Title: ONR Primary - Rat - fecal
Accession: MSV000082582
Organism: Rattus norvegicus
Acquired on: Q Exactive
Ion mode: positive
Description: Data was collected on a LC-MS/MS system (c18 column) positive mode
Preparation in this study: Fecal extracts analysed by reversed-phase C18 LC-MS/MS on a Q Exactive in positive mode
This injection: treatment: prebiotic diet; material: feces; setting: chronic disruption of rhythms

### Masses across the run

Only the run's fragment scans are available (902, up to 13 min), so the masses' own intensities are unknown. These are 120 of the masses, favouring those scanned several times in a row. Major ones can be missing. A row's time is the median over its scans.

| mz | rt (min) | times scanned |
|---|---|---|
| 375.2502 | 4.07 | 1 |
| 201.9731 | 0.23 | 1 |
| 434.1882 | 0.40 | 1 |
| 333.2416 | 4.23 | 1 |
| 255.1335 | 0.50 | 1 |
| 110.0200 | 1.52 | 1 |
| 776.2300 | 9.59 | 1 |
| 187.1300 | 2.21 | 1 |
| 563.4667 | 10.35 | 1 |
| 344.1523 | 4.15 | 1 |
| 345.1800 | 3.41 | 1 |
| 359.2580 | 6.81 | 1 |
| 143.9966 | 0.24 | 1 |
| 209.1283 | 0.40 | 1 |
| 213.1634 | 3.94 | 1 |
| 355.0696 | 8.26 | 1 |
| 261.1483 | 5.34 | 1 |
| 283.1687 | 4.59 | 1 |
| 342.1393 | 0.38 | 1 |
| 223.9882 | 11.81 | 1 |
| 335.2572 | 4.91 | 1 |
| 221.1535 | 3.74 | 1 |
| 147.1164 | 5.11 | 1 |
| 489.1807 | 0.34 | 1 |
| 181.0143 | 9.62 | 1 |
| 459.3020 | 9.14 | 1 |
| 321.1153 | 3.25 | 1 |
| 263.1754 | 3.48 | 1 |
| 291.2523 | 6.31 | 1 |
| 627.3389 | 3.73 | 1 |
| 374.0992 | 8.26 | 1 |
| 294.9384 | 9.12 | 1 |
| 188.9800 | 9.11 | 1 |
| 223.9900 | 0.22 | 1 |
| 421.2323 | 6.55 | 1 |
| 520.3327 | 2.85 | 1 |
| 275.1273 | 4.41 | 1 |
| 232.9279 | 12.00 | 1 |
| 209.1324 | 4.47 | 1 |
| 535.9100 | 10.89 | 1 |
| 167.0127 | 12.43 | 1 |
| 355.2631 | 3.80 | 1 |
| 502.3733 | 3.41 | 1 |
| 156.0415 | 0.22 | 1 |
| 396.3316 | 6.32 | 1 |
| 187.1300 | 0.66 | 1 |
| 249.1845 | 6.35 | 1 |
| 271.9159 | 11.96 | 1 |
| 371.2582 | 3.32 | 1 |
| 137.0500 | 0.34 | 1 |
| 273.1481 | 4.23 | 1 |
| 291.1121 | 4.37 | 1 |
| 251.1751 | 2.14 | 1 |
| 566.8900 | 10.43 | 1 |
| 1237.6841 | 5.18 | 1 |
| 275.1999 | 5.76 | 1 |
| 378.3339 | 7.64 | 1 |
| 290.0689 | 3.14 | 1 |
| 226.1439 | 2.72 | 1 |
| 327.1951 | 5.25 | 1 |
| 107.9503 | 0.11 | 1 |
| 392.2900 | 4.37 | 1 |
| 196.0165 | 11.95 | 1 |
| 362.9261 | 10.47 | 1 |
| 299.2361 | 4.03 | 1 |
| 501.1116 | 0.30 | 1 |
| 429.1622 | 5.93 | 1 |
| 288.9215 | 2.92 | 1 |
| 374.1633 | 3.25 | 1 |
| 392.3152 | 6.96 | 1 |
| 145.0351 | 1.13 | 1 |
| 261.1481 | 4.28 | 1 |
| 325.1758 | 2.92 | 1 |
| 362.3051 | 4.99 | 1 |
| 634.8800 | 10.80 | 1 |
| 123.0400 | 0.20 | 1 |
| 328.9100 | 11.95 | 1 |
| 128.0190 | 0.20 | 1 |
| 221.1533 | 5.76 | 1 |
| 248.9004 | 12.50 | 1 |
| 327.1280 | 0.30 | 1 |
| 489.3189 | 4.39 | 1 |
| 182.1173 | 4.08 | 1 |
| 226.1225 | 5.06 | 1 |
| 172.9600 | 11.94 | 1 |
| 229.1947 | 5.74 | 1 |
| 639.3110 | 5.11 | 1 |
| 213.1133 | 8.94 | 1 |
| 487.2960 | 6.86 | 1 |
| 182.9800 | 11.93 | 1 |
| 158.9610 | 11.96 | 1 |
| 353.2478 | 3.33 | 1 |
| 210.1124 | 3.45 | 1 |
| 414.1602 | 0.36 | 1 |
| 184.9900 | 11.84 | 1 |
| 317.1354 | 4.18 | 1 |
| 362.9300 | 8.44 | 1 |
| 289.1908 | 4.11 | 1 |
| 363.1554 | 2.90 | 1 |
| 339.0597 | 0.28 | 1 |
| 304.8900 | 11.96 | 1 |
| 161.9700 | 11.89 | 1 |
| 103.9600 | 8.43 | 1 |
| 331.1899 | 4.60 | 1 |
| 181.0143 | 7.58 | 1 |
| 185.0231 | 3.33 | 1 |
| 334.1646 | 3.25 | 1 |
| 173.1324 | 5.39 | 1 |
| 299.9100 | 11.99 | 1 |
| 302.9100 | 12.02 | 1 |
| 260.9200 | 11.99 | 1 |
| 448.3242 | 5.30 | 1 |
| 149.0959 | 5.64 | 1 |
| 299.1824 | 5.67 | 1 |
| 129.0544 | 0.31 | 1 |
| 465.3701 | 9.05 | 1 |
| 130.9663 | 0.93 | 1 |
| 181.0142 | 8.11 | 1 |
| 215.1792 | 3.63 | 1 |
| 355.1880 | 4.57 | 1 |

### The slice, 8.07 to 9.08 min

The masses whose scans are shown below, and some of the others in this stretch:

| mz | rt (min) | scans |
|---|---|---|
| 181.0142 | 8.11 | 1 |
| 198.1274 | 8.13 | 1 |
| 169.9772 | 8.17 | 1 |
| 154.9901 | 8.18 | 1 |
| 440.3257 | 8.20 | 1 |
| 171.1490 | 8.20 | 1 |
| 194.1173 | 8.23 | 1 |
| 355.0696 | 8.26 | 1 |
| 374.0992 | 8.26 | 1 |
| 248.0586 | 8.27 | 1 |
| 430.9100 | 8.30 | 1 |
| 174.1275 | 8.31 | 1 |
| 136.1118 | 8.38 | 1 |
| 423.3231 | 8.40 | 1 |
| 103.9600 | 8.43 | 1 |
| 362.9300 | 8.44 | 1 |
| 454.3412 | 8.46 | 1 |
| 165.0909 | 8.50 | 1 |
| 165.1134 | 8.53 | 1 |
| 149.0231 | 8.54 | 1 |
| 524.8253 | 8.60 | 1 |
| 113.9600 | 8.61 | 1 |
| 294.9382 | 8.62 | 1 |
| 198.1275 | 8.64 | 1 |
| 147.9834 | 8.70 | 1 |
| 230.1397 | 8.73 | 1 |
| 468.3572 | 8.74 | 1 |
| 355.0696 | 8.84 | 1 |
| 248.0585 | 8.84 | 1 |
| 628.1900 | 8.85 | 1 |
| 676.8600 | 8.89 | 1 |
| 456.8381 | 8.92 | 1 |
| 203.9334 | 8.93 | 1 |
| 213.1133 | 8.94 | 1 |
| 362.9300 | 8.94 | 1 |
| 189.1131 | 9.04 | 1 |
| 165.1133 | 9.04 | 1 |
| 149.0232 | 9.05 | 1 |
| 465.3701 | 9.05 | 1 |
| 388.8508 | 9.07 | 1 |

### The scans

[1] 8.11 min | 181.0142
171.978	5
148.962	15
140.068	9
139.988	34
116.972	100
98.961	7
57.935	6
Likely inorganic or metal-containing ion.

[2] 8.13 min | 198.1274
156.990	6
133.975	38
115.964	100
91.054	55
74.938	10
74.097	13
Ion formula C14H16N+; adduct and structure open. Some main peaks are unassigned, so the spectrum may be mixed.

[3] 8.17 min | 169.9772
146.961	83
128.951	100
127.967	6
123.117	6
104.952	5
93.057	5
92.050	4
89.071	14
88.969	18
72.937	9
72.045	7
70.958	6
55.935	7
Likely inorganic or metal-containing ion.

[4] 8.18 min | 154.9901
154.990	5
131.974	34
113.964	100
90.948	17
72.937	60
Likely inorganic or metal-containing ion.

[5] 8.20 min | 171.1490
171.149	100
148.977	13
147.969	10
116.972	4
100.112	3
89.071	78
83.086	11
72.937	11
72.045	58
Tentatively 3-Cyclohexyl-1,1-dimethylurea, CN(C)C(=O)NC1CCCCC1 (C9H18N2O, [M+H]+).
Peak assignments: 72.045: C3H6NO+ (C6H13N lost) | 83.086: C6H11+ (C3H8N2O lost) | 89.071: C3H9N2O+ (C6H10 lost) | 100.112: C6H14N+ (C3H5NO lost) | 171.149: C9H19N2O+ precursor
Possible structures for C9H18N2O [M+H]+ (probability): 58% 3-Cyclohexyl-1,1-dimethylurea, CN(C)C(=O)NC1CCCCC1 | 42% not listed

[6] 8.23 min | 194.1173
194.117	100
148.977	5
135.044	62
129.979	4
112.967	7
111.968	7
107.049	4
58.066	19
Ion C11H16NO2+, likely [M]+ of C11H16NO2; structure open.
Peak assignments: 58.066: C3H8N+ | 107.049: C7H7O+ (C4H9NO lost) | 135.044: C8H7O2+ (C3H9N lost) | 194.117: C11H16NO2+ precursor
Possible structures for C11H16NO2 [M]+ (probability): 53% (4-carboxyphenyl)methyl-trimethylazanium, C[N+](C)(C)Cc1ccc(C(=O)O)cc1 | 47% not listed

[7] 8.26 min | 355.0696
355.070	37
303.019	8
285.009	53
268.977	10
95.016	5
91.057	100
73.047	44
Likely siloxane background ion.

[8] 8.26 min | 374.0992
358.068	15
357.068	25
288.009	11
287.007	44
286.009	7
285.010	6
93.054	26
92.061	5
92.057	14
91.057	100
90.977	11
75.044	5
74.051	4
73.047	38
Low-mass fragments fit 93.054 C3H9O3+, 75.044 C3H7O2+. Formula: undetermined. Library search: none.

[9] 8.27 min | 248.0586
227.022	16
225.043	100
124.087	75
Likely siloxane background ion.

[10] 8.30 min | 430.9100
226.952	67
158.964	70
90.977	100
Likely salt cluster ion.

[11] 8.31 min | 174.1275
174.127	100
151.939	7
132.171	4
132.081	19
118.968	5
Ion C12H16N+, likely [M+H]+ of C12H15N; structure open.
Peak assignments: 132.081: C9H10N+ (C3H6 lost) | 174.127: C12H16N+ precursor

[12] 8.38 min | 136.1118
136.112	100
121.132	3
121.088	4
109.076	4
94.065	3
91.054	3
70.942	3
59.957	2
Ion formula C9H14N+; adduct and structure open.

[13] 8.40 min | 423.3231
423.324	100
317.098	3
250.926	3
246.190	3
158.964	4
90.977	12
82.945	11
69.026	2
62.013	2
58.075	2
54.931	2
Ion formula C27H44NaO2+; adduct and structure open. This ion alone may not settle the call.

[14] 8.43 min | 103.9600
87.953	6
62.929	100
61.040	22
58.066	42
Likely inorganic or metal-containing ion. This scan alone may not settle the call.

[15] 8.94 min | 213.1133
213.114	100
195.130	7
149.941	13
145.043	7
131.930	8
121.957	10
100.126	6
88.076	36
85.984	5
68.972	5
Tentative composition C12H13N4+. This ion alone may not settle the call.

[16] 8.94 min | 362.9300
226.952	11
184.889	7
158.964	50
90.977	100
Likely salt cluster ion.

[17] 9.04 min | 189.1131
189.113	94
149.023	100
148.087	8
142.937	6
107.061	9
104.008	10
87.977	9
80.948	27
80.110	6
Tentative composition C10H13N4+. Some main peaks are unassigned, so the spectrum may be mixed.

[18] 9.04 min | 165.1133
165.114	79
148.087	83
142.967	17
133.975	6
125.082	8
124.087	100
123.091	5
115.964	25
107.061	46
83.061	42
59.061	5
Ion formula C8H13N4+; adduct and structure open.
Peak assignments: 59.061: C2H7N2+ | 83.061: C4H7N2+ (C4H6N2 lost) | 107.061: C6H7N2+ (C2H6N2 lost) | 123.091: C7H11N2+ (CH2N2 lost) | 124.087: C6H10N3+ (C2H3N lost) | 125.082: C5H9N4+ (C3H4 lost) | 148.087: C8H10N3+ (NH3 lost) | 165.114: C8H13N4+ precursor

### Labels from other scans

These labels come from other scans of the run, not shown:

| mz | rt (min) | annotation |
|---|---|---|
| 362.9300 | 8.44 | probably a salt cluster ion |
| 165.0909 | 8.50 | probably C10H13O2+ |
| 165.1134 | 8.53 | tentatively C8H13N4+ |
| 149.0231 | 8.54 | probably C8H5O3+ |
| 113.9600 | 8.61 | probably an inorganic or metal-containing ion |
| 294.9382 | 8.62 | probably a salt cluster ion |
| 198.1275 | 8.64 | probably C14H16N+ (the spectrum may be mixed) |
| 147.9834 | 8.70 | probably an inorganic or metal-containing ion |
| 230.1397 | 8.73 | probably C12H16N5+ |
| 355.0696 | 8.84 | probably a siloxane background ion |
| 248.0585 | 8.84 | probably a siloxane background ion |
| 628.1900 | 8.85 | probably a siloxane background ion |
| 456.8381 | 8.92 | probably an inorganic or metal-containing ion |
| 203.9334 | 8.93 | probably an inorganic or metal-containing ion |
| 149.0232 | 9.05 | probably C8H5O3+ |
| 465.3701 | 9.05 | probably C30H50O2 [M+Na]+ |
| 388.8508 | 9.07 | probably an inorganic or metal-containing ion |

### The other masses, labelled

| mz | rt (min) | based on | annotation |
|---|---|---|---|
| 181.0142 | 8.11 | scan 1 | probably an inorganic or metal-containing ion |
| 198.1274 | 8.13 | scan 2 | probably C14H16N+ (the spectrum may be mixed) |
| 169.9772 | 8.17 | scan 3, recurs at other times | probably an inorganic or metal-containing ion (perhaps background, or a peak's tail) |
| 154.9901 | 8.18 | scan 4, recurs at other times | probably an inorganic or metal-containing ion (perhaps background, or a peak's tail) |
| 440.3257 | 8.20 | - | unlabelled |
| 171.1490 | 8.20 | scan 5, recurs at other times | tentatively 3-Cyclohexyl-1,1-dimethylurea, C9H18N2O [M+H]+ (perhaps background, or a peak's tail) |
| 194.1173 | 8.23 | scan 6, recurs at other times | probably C11H16NO2 [M]+ (perhaps background, or a peak's tail) |
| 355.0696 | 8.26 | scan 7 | probably a siloxane background ion |
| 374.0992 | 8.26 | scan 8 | unlabelled |
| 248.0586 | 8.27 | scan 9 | probably a siloxane background ion |
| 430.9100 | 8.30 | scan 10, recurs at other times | probably a salt cluster ion (perhaps background, or a peak's tail) |
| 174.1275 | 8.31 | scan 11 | probably C12H15N [M+H]+ |
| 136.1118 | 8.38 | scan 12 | probably C9H14N+ |
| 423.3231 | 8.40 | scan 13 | probably C27H44NaO2+ |
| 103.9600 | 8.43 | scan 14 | probably an inorganic or metal-containing ion |
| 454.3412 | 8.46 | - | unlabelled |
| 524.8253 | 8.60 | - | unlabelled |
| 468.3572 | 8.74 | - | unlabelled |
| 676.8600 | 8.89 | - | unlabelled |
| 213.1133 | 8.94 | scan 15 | tentatively C12H13N4+ |
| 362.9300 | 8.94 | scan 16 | probably a salt cluster ion |
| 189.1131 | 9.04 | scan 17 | tentatively C10H13N4+ (the spectrum may be mixed) |
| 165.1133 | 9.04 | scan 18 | C8H13N4+ |